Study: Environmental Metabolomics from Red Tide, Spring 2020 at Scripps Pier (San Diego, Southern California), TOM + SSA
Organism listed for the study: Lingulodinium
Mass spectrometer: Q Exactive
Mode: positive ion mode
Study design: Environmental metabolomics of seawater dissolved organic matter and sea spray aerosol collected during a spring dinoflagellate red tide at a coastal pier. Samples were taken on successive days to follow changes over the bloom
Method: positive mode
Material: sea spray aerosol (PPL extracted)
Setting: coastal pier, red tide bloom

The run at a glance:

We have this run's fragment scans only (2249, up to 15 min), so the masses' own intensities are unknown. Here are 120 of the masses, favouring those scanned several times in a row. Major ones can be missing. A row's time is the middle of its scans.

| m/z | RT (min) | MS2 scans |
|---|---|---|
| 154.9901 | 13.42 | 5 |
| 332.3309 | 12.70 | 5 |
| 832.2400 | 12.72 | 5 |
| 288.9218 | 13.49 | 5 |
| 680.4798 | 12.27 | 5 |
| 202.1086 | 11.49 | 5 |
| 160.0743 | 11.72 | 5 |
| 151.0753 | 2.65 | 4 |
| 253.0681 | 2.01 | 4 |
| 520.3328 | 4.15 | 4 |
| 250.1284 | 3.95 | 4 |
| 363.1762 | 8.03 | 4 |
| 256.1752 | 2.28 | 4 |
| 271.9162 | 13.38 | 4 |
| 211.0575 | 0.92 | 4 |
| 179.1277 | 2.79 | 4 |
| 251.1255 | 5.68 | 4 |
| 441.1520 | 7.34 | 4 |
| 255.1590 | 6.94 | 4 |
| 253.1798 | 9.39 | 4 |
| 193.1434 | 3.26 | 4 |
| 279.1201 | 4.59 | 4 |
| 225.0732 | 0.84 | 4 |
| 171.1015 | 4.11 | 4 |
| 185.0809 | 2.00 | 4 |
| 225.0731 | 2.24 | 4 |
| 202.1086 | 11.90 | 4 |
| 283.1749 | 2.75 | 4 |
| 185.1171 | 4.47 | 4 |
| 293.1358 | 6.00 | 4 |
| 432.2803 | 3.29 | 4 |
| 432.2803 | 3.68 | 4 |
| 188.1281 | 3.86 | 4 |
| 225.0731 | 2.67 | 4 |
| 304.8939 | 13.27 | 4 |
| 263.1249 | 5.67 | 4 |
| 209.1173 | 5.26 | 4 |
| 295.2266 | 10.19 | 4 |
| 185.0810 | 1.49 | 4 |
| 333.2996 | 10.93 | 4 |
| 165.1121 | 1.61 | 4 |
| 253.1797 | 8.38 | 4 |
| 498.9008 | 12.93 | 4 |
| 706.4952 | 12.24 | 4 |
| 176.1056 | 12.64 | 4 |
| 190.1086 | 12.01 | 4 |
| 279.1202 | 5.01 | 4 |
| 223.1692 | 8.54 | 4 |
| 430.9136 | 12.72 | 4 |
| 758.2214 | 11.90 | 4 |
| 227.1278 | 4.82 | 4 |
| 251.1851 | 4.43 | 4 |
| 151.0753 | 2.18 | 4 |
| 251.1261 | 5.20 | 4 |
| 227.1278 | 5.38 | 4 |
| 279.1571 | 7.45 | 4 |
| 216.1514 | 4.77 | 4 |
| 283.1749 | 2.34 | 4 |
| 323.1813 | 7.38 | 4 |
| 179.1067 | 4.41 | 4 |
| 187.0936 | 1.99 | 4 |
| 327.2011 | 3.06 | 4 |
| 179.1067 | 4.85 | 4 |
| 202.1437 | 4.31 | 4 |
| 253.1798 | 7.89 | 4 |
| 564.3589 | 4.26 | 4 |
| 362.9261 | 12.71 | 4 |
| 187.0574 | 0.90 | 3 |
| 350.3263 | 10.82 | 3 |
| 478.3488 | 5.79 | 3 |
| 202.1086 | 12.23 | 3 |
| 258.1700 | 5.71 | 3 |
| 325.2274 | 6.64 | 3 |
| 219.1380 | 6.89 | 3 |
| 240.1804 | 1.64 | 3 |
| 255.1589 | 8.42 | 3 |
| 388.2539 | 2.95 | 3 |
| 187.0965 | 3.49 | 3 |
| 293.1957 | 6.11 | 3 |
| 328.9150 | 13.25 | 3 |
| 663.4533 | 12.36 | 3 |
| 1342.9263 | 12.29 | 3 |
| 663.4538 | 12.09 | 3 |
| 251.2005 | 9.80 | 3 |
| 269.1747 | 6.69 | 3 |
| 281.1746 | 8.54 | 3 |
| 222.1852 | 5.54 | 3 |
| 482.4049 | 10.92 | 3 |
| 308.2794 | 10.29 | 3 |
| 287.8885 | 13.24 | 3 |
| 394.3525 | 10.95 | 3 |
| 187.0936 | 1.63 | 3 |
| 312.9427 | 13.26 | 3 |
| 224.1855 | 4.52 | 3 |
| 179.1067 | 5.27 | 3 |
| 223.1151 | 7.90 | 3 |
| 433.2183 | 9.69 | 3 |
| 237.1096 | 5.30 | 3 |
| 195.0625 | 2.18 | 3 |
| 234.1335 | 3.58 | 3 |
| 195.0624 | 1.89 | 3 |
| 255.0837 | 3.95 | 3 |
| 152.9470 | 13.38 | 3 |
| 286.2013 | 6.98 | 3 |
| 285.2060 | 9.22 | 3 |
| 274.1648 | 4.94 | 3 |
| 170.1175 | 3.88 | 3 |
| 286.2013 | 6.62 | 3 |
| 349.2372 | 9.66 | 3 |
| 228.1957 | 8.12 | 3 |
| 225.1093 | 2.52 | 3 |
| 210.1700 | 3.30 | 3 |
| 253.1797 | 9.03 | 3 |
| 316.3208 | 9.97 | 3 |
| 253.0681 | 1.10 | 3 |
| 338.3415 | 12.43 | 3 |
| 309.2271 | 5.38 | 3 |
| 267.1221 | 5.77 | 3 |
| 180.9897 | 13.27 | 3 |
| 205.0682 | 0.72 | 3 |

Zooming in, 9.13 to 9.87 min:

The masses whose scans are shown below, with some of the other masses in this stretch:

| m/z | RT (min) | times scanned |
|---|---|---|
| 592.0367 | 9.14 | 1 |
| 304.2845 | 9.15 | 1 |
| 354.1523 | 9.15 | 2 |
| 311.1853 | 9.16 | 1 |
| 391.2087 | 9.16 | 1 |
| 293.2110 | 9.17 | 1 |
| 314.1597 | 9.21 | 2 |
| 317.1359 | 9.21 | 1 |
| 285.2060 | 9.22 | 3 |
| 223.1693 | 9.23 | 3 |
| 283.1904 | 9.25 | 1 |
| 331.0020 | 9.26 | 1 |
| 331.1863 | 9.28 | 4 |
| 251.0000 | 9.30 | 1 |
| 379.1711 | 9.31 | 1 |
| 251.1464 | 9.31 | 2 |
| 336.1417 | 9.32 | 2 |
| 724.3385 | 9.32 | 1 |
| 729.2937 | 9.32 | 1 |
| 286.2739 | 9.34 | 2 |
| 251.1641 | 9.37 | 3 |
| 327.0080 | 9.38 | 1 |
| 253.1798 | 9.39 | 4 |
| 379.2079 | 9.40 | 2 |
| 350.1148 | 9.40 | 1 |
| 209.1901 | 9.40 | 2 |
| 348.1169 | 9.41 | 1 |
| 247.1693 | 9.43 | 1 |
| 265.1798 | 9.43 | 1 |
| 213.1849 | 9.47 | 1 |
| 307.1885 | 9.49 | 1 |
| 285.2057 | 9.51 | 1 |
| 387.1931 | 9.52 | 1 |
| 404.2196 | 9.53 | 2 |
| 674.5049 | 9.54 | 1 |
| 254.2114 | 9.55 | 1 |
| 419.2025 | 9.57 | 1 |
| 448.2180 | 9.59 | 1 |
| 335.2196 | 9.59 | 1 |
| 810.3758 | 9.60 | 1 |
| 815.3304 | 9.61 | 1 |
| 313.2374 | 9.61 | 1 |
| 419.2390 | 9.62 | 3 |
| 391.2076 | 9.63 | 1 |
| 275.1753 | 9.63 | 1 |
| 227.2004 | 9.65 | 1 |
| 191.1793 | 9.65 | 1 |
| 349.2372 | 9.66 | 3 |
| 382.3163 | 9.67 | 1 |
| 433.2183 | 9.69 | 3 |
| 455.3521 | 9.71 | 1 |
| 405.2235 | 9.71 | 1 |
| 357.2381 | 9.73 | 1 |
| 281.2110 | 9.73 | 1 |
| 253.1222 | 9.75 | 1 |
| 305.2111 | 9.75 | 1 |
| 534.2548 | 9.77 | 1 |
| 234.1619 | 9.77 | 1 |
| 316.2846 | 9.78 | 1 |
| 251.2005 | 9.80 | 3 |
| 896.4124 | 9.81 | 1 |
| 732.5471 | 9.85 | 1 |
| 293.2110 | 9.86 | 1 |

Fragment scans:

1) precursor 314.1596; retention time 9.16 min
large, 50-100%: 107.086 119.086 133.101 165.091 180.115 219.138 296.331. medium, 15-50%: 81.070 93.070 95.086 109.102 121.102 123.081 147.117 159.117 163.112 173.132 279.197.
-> C15H24NO6+; most likely C15H20O6 as [M+NH4]+. No structure assigned. This scan alone may not settle the call.
Peak assignments: m/z 81.070 C6H9+ | m/z 93.070 C7H9+ | m/z 95.086 C7H11+ | m/z 107.086 C8H11+ | m/z 109.102 C8H13+ | m/z 119.086 C9H11+ | m/z 147.117 C11H15+ | m/z 159.117 C12H15+ | m/z 163.112 C11H15O+ | m/z 165.091 C10H13O2+ | m/z 173.132 C13H17+ | m/z 180.115 C11H16O2+• | m/z 219.138 C14H19O2+ (loss of CH5NO4)

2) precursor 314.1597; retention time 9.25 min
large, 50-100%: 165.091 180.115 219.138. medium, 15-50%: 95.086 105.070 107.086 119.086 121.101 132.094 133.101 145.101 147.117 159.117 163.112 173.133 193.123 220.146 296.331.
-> C15H24NO6+; most likely C15H20O6 as [M+NH4]+. No structure assigned. This scan alone may not settle the call.
Peak assignments: m/z 95.086 C7H11+ | m/z 105.070 C8H9+ | m/z 107.086 C8H11+ | m/z 119.086 C9H11+ | m/z 132.094 C10H12+• | m/z 145.101 C11H13+ | m/z 147.117 C11H15+ | m/z 159.117 C12H15+ | m/z 163.112 C11H15O+ | m/z 165.091 C10H13O2+ | m/z 173.133 C13H17+ | m/z 180.115 C11H16O2+• | m/z 193.123 C12H17O2+ | m/z 219.138 C14H19O2+ (loss of CH5NO4) | m/z 220.146 C14H20O2+•

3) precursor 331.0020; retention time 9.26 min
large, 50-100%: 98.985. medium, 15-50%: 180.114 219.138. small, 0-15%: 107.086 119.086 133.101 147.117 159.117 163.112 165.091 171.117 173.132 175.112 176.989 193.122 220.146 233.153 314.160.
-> Small ions: 119.086 C9H11+, 107.086 C8H11+. Formula: undetermined. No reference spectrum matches.

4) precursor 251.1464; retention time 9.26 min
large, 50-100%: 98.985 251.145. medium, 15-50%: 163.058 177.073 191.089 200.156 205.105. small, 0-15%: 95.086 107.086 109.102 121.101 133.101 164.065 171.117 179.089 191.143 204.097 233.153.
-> Mass differences fit C2H6O to 205.105. Small ions: 109.102 C8H13+, 107.086 C8H11+, 95.086 C7H11+. Formula: undetermined. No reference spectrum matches.

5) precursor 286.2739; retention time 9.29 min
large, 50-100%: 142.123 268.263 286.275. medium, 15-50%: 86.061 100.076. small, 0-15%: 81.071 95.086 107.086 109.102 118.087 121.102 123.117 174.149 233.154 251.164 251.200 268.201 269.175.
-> The ion is C17H36NO2+. This scan alone may not settle the call.
Peak assignments: m/z 81.071 C6H9+ | m/z 86.061 C4H8NO+ | m/z 95.086 C7H11+ | m/z 100.076 C5H10NO+ | m/z 109.102 C8H13+ | m/z 118.087 C5H12NO2+ | m/z 123.117 C9H15+ | m/z 142.123 C8H16NO+ | m/z 174.149 C9H20NO2+ | m/z 268.263 C17H34NO+ (loss of H2O) | m/z 286.275 precursor

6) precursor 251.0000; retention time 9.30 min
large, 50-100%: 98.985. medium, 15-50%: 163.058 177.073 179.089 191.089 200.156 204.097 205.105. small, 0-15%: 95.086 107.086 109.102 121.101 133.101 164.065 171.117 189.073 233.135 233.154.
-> C6H14Cl2O4P+; most likely C6H13Cl2O4P as [M+H]+. No structure assigned. Much of the strong signal is not assigned to this ion.

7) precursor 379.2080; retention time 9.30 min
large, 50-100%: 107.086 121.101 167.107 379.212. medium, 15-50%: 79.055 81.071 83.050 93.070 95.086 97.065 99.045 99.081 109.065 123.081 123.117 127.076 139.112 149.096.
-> Small ions: 149.096 C10H13O+, 139.112 C9H15O+, 127.076 C7H11O2+, 123.117 C9H15+, 109.065 C7H9O+, 107.086 C8H11+, 99.081 C6H11O+, 99.045 C5H7O2+, 97.065 C6H9O+, 95.086 C7H11+, 93.070 C7H9+, 83.050 C5H7O+, 79.055 C6H7+. Tentative formulas, best first: C16H31N2O8+ 0.13. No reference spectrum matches. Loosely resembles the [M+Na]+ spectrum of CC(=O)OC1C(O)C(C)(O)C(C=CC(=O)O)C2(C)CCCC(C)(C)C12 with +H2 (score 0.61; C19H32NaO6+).

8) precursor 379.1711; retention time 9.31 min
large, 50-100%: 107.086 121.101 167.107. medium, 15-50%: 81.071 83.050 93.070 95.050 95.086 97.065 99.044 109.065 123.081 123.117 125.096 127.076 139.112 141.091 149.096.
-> Tentative formulas, best first: C15H27N2O9+ 0.64. The first would be C15H26N2O9 as [M+H]+. Assuming C15H27N2O9+: peaks explained: 167.107 C10H15O2+, 149.096 C10H13O+, 141.091 C8H13O2+, 139.112 C9H15O+, 127.076 C7H11O2+, 125.096 C8H13O+, 123.117 C9H15+, 109.065 C7H9O+, 107.086 C8H11+, 99.044 C5H7O2+, 97.065 C6H9O+, 95.086 C7H11+, 95.050 C6H7O+, 93.070 C7H9+, 83.050 C5H7O+, 81.071 C6H9+. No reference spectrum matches.

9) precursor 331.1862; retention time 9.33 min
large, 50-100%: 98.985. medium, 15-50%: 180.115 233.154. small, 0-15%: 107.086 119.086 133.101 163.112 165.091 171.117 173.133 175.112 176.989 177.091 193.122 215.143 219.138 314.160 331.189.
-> Ion formula probably C15H27N2O6+. Another ion of the same compound would help confirm this. Much of the strong signal is not assigned to this ion.

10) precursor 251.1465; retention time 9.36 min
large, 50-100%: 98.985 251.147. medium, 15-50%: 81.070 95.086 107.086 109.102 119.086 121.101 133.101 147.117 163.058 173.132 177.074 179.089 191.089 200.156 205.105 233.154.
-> Ion formula probably C15H23OS+. The call may need more than this one scan.
Peak assignments: m/z 81.070 C6H9+ | m/z 95.086 C7H11+ | m/z 107.086 C8H11+ | m/z 109.102 C8H13+ | m/z 119.086 C9H11+ | m/z 147.117 C11H15+ | m/z 163.058 C10H11S+ (loss of C5H12O) | m/z 173.132 C13H17+ (loss of C2H6OS) | m/z 177.074 C11H13S+ (loss of C4H10O) | m/z 179.089 C11H15S+ (loss of C4H8O) | m/z 191.089 C12H15S+ (loss of C3H8O) | m/z 200.156 C15H20+• | m/z 205.105 C13H17S+ (loss of C2H6O) | m/z 251.147 precursor

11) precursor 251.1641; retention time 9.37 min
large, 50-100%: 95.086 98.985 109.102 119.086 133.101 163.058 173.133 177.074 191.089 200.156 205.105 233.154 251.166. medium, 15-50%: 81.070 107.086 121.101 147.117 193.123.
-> C15H23O3+; most likely C15H22O3 as [M+H]+. No structure assigned.
Peak assignments: m/z 81.070 C6H9+ | m/z 95.086 C7H11+ | m/z 107.086 C8H11+ | m/z 109.102 C8H13+ | m/z 119.086 C9H11+ | m/z 147.117 C11H15+ | m/z 173.133 C13H17+ (loss of C2H6O3) | m/z 193.123 C12H17O2+ (loss of C3H6O) | m/z 233.154 C15H21O2+ (loss of H2O) | m/z 251.166 precursor

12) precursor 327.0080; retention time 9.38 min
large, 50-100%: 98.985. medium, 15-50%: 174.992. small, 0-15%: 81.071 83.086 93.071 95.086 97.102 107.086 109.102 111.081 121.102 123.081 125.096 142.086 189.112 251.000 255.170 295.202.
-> Ion formula probably C9H19Cl3O4P+.

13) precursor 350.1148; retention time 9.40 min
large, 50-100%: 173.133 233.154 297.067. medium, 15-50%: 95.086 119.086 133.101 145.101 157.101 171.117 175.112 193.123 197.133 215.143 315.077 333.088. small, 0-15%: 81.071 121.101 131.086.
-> Ion formula probably C15H27BrNO3+. What was isolated is the M+2 isotope of that ion.

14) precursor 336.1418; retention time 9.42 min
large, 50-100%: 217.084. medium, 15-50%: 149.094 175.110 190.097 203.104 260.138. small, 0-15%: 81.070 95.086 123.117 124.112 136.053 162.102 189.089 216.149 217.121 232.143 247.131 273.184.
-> C15H23NNaO6+; most likely C15H23NO6 as [M+Na]+. No structure assigned. This scan alone may not settle the call.
Peak assignments: m/z 81.070 C6H9+ | m/z 95.086 C7H11+ | m/z 123.117 C9H15+ | m/z 124.112 C8H14N+ | m/z 136.053 C8H8O2+• | m/z 149.094 C8H14NaO+ | m/z 175.110 C10H16NaO+ | m/z 189.089 C10H14NaO2+ | m/z 203.104 C11H16NaO2+ | m/z 217.084 C11H14NaO3+ | m/z 247.131 C13H20NaO3+ (loss of C2H3NO3) | m/z 260.138 C14H21NaO3+•

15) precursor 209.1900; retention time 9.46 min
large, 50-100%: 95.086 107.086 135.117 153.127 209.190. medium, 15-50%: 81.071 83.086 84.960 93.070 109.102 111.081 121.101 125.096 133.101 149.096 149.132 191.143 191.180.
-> The ion is C14H25O+.
Peak assignments: m/z 81.071 C6H9+ | m/z 83.086 C6H11+ | m/z 93.070 C7H9+ | m/z 95.086 C7H11+ | m/z 107.086 C8H11+ | m/z 109.102 C8H13+ | m/z 111.081 C7H11O+ (loss of C7H14) | m/z 125.096 C8H13O+ (loss of C6H12) | m/z 135.117 C10H15+ (loss of C4H10O) | m/z 149.132 C11H17+ (loss of C3H8O) | m/z 153.127 C10H17O+ (loss of C4H8) | m/z 191.180 C14H23+ (loss of H2O) | m/z 209.190 precursor

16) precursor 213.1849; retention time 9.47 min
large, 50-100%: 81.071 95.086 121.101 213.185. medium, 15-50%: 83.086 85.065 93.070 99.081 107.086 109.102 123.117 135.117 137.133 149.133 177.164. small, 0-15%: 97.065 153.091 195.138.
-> C13H25O2+; most likely C13H24O2 as [M+H]+. No structure assigned.
Peak assignments: m/z 81.071 C6H9+ | m/z 83.086 C6H11+ | m/z 85.065 C5H9O+ | m/z 93.070 C7H9+ | m/z 95.086 C7H11+ | m/z 97.065 C6H9O+ | m/z 99.081 C6H11O+ | m/z 107.086 C8H11+ | m/z 109.102 C8H13+ | m/z 123.117 C9H15+ (loss of C4H10O2) | m/z 135.117 C10H15+ | m/z 137.133 C10H17+ (loss of C3H8O2) | m/z 149.133 C11H17+ | m/z 177.164 C13H21+ (loss of 2 H2O) | m/z 213.185 precursor

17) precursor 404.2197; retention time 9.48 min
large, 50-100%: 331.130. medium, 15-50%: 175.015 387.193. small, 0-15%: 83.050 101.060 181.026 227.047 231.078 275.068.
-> Reads as metal adduct ion.

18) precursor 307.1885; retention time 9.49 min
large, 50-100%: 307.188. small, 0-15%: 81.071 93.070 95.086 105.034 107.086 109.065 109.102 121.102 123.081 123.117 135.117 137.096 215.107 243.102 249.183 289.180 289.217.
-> Ion formula probably C16H28NaO4+. Another ion of the same compound would help confirm this.
Peak assignments: m/z 81.071 C6H9+ | m/z 93.070 C7H9+ | m/z 95.086 C7H11+ | m/z 105.034 C7H5O+ | m/z 107.086 C8H11+ | m/z 109.065 C7H9O+ | m/z 109.102 C8H13+ | m/z 123.117 C9H15+ | m/z 135.117 C10H15+ | m/z 137.096 C9H13O+ | m/z 249.183 C14H26NaO2+ (loss of C2H2O2) | m/z 307.188 precursor

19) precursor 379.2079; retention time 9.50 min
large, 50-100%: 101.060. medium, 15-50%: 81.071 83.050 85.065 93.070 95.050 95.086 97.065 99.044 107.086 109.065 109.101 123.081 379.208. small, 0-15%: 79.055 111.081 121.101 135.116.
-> Ion formula probably C19H32NaO6+. Another ion of the same compound would help confirm this.
Peak assignments: m/z 79.055 C6H7+ | m/z 81.071 C6H9+ | m/z 83.050 C5H7O+ | m/z 85.065 C5H9O+ | m/z 93.070 C7H9+ | m/z 95.050 C6H7O+ | m/z 95.086 C7H11+ | m/z 97.065 C6H9O+ | m/z 99.044 C5H7O2+ | m/z 101.060 C5H9O2+ | m/z 107.086 C8H11+ | m/z 109.065 C7H9O+ | m/z 109.101 C8H13+ | m/z 111.081 C7H11O+ | m/z 135.116 C10H15+ | m/z 379.208 precursor

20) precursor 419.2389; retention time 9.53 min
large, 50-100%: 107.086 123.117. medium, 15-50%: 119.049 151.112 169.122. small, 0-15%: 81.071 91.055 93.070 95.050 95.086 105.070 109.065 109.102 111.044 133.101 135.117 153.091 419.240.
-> Small ions: 169.122 C10H17O2+, 151.112 C10H15O+, 135.117 C10H15+, 123.117 C9H15+, 109.102 C8H13+, 109.065 C7H9O+, 107.086 C8H11+, 95.050 C6H7O+, 93.070 C7H9+, 81.071 C6H9+. Formula: undetermined. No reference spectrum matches. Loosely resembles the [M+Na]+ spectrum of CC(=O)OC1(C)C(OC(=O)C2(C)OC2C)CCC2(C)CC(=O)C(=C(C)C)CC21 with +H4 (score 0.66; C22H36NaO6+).

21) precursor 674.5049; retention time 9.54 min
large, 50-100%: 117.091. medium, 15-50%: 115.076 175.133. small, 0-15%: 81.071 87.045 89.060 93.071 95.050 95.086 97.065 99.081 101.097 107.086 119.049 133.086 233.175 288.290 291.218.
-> Tentatively PPG (11), CC(O)COC(C)COC(C)COC(C)COC(C)COC(C)COC(C)COC(C)COC(C)COC(C)COC(C)CO (C33H68O12, [M+NH4]+).
Candidates for C33H68O12 [M+NH4]+, with the chance of each: 0.68 PPG (11), CC(O)COC(C)COC(C)COC(C)COC(C)COC(C)COC(C)COC(C)COC(C)COC(C)COC(C)CO | 0.32 something else
Peak assignments: m/z 81.071 C6H9+ | m/z 87.045 C4H7O2+ | m/z 89.060 C4H9O2+ | m/z 97.065 C6H9O+ | m/z 99.081 C6H11O+ | m/z 101.097 C6H13O+ | m/z 107.086 C8H11+ | m/z 115.076 C6H11O2+ | m/z 117.091 C6H13O2+ | m/z 175.133 C9H19O3+ | m/z 233.175 C12H25O4+ | m/z 288.290 C17H38NO2+

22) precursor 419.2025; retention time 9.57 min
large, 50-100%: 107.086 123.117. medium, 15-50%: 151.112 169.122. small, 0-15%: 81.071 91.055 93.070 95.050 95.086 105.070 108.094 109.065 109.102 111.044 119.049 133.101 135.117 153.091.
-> Ion formula probably C21H32NaO7+. Another ion of the same compound would help confirm this.
Peak assignments: m/z 81.071 C6H9+ | m/z 93.070 C7H9+ | m/z 95.050 C6H7O+ | m/z 107.086 C8H11+ | m/z 109.102 C8H13+ | m/z 119.049 C8H7O+ | m/z 123.117 C9H15+ | m/z 135.117 C10H15+ | m/z 151.112 C10H15O+ | m/z 169.122 C10H17O2+

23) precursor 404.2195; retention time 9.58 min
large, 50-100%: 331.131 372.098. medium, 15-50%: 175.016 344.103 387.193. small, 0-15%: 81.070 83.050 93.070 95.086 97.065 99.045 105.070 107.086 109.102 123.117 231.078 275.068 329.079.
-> Mass differences fit NH3 to 387.193. Small ions: 123.117 C9H15+, 109.102 C8H13+, 107.086 C8H11+, 105.070 C8H9+, 99.045 C5H7O2+, 97.065 C6H9O+, 95.086 C7H11+, 93.070 C7H9+, 83.050 C5H7O+, 81.070 C6H9+. Formula: undetermined. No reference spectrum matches.

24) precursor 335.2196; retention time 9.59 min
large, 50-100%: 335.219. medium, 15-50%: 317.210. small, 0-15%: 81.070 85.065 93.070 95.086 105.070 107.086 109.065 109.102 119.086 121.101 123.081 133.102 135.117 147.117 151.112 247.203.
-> C18H32NaO4+; most likely C18H32O4 as [M+Na]+. No structure assigned.
Peak assignments: m/z 81.070 C6H9+ | m/z 85.065 C5H9O+ | m/z 93.070 C7H9+ | m/z 95.086 C7H11+ | m/z 105.070 C8H9+ | m/z 107.086 C8H11+ | m/z 109.065 C7H9O+ | m/z 109.102 C8H13+ | m/z 119.086 C9H11+ | m/z 135.117 C10H15+ | m/z 147.117 C11H15+ | m/z 151.112 C10H15O+ | m/z 247.203 C15H28NaO+ (loss of C3H4O3) | m/z 317.210 C18H30NaO3+ (loss of H2O) | m/z 335.219 precursor

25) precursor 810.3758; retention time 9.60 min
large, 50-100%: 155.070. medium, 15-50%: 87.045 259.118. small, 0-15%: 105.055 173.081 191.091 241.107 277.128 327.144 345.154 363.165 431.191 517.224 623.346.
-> Likely CC(O)CC(=O)OC(C)CC(=O)OC(C)CC(=O)OC(C)CC(=O)OC(C)CC(=O)OC(C)CC(=O)OC(C)CC(=O)OC(C)CC(=O)OC(C)CC(=O)O (C36H56O19, [M+NH4]+). Class: Carboxylic acids and derivatives.
Candidates for C36H56O19 [M+NH4]+, with the chance of each: 0.75 CC(O)CC(=O)OC(C)CC(=O)OC(C)CC(=O)OC(C)CC(=O)OC(C)CC(=O)OC(C)CC(=O)OC(C)CC(=O)OC(C)CC(=O)OC(C)CC(=O)O | 0.25 something else
Peak assignments: m/z 87.045 C4H7O2+ | m/z 155.070 C8H11O3+ | m/z 173.081 C8H13O4+ | m/z 241.107 C12H17O5+ | m/z 259.118 C12H19O6+ | m/z 345.154 C16H25O8+

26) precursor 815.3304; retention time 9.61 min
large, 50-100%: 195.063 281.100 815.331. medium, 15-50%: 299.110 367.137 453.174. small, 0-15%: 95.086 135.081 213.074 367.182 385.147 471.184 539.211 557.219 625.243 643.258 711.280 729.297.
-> Elutes with scan 25, and the two masses fit one molecule, C36H56O19, as [M+NH4]+ there and [M+Na]+ here. Likely CC(O)CC(=O)OC(C)CC(=O)OC(C)CC(=O)OC(C)CC(=O)OC(C)CC(=O)OC(C)CC(=O)OC(C)CC(=O)OC(C)CC(=O)OC(C)CC(=O)O (C36H56O19, [M+Na]+).
Candidates for C36H56O19 [M+Na]+, with the chance of each: 0.79 CC(O)CC(=O)OC(C)CC(=O)OC(C)CC(=O)OC(C)CC(=O)OC(C)CC(=O)OC(C)CC(=O)OC(C)CC(=O)OC(C)CC(=O)OC(C)CC(=O)O | 0.21 something else
Peak assignments: m/z 195.063 C8H12NaO4+ | m/z 213.074 C8H14NaO5+ | m/z 281.100 C12H18NaO6+ | m/z 299.110 C12H20NaO7+ | m/z 367.137 C16H24NaO8+ | m/z 385.147 C16H26NaO9+ | m/z 453.174 C20H30NaO10+ | m/z 471.184 C20H32NaO11+ | m/z 539.211 C24H36NaO12+ | m/z 643.258 C28H44NaO15+ | m/z 815.331 precursor

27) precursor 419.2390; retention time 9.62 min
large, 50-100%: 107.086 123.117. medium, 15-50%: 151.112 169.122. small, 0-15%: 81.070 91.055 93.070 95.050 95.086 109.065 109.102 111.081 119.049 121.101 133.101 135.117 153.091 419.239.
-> Ion formula probably C19H35N2O8+. Another ion of the same compound would help confirm this.
Peak assignments: m/z 81.070 C6H9+ | m/z 93.070 C7H9+ | m/z 95.050 C6H7O+ | m/z 95.086 C7H11+ | m/z 107.086 C8H11+ | m/z 109.102 C8H13+ | m/z 119.049 C8H7O+ | m/z 123.117 C9H15+ | m/z 151.112 C10H15O+ | m/z 169.122 C10H17O2+ | m/z 419.239 precursor

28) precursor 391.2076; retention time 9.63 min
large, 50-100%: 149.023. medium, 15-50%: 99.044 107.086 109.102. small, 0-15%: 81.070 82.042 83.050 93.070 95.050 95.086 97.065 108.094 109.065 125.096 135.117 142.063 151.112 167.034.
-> Ion formula probably C17H31N2O8+. The call may need more than this one scan.
Peak assignments: m/z 81.070 C6H9+ | m/z 83.050 C5H7O+ | m/z 93.070 C7H9+ | m/z 95.050 C6H7O+ | m/z 95.086 C7H11+ | m/z 97.065 C6H9O+ | m/z 99.044 C5H7O2+ | m/z 107.086 C8H11+ | m/z 109.065 C7H9O+ | m/z 109.102 C8H13+ | m/z 125.096 C8H13O+ | m/z 135.117 C10H15+ | m/z 149.023 C8H5O3+ | m/z 151.112 C10H15O+ | m/z 167.034 C8H7O4+

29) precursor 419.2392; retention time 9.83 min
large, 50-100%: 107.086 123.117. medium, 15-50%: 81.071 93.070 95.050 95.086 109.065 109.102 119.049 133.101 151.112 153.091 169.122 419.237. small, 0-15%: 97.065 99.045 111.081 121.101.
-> Ion formula probably C22H36NaO6+. Another ion of the same compound would help confirm this.
Peak assignments: m/z 81.071 C6H9+ | m/z 93.070 C7H9+ | m/z 95.050 C6H7O+ | m/z 95.086 C7H11+ | m/z 97.065 C6H9O+ | m/z 99.045 C5H7O2+ | m/z 107.086 C8H11+ | m/z 109.065 C7H9O+ | m/z 109.102 C8H13+ | m/z 111.081 C7H11O+ | m/z 119.049 C8H7O+ | m/z 123.117 C9H15+ | m/z 151.112 C10H15O+ | m/z 153.091 C9H13O2+ | m/z 169.122 C10H17O2+ | m/z 419.237 precursor

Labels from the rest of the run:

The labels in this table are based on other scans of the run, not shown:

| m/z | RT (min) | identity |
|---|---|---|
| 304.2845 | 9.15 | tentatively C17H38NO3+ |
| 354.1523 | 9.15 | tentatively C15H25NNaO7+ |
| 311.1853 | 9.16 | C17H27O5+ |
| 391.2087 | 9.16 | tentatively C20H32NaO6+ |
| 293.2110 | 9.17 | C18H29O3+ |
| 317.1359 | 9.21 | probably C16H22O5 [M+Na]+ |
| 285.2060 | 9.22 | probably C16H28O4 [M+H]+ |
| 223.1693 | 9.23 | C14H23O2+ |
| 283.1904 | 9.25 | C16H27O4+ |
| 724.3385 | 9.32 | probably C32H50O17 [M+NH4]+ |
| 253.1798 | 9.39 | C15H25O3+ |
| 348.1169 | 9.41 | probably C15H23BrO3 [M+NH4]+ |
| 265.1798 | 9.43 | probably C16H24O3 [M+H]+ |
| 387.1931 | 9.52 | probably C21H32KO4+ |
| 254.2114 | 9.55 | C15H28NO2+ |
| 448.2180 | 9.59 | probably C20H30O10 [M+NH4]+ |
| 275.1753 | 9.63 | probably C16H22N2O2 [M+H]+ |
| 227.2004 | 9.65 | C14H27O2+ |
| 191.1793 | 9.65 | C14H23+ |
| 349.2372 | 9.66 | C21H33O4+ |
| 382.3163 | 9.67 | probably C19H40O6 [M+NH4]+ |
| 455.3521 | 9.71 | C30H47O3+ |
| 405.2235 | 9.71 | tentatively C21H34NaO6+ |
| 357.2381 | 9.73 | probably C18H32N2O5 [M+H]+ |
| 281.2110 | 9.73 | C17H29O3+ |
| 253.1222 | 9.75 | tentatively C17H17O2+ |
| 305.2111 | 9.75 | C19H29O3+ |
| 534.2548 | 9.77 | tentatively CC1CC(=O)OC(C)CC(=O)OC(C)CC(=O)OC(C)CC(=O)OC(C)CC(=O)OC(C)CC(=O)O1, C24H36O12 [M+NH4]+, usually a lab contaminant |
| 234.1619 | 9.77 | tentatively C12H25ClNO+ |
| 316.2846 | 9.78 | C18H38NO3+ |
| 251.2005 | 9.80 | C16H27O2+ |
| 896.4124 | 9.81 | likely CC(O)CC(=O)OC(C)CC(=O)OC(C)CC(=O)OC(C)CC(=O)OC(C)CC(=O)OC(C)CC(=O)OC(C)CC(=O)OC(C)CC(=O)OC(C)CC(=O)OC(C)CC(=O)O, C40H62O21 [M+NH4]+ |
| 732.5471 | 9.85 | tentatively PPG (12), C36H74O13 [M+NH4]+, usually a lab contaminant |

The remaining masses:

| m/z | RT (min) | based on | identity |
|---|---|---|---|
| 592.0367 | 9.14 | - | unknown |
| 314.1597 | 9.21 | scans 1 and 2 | probably C15H20O6 [M+NH4]+ |
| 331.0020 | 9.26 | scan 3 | unknown |
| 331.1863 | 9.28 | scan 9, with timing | probably [M+NH4]+ of the molecule that gives 336.1417 (C15H23NO6) |
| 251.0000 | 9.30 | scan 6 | probably C6H13Cl2O4P [M+H]+ (the spectrum may be mixed) |
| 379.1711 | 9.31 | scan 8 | unknown |
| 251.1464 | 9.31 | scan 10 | tentatively C15H23OS+ |
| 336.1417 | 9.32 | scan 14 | probably C15H23NO6 [M+Na]+ |
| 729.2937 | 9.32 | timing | probably [M+Na]+ of the molecule that gives 724.3385 (C32H50O17) |
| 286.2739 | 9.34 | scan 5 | probably C17H36NO2+ |
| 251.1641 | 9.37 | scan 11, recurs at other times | probably C15H22O3 [M+H]+ (perhaps background, or a peak's tail) |
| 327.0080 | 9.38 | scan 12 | tentatively C9H19Cl3O4P+ |
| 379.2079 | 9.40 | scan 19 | tentatively C19H32NaO6+ |
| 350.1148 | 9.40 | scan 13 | perhaps an isotope peak of C15H27BrNO3+ |
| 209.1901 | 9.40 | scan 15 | C14H25O+ |
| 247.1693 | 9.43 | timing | probably [M+H-H2O]+ of the molecule that gives 265.1798 (C16H24O3) |
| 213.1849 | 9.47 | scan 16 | probably C13H24O2 [M+H]+ |
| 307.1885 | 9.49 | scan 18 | tentatively C16H28NaO4+ |
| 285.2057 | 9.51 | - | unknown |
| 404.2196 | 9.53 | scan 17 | probably a metal adduct ion |
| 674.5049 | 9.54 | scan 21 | tentatively PPG (11), C33H68O12 [M+NH4]+, usually a lab contaminant |
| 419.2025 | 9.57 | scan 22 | tentatively C21H32NaO7+ |
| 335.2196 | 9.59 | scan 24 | probably C18H32O4 [M+Na]+ |
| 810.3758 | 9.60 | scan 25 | likely CC(O)CC(=O)OC(C)CC(=O)OC(C)CC(=O)OC(C)CC(=O)OC(C)CC(=O)OC(C)CC(=O)OC(C)CC(=O)OC(C)CC(=O)OC(C)CC(=O)O, C36H56O19 [M+NH4]+, usually a lab contaminant |
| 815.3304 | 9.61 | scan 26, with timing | probably [M+Na]+ of the molecule that gives 810.3758 (C36H56O19), usually a lab contaminant |
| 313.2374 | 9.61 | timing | probably [M+H]+ of the molecule that gives 335.2196 (C18H32O4) |
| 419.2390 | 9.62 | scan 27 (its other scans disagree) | tentatively C19H35N2O8+ |
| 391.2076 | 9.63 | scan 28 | tentatively C17H31N2O8+ |
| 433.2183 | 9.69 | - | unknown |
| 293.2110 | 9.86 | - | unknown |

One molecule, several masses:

- At 9.32 min, 2 masses probably come from one molecule, C15H23NO6: 336.1417 [M+Na]+ and 331.1863 [M+NH4]+.
- At 9.32 min, 2 masses probably come from one molecule, C32H50O17: 724.3385 [M+NH4]+ and 729.2937 [M+Na]+.
- At 9.43 min, 2 masses probably come from one molecule, C16H24O3: 265.1798 [M+H]+ and 247.1693 [M+H-H2O]+.
- At 9.59 min, 2 masses probably come from one molecule, C18H32O4: 335.2196 [M+Na]+ and 313.2374 [M+H]+.
- At 9.60 min, 2 masses probably come from one molecule, likely CC(O)CC(=O)OC(C)CC(=O)OC(C)CC(=O)OC(C)CC(=O)OC(C)CC(=O)OC(C)CC(=O)OC(C)CC(=O)OC(C)CC(=O)OC(C)CC(=O)O (C36H56O19), usually a lab contaminant: 810.3758 [M+NH4]+ and 815.3304 [M+Na]+.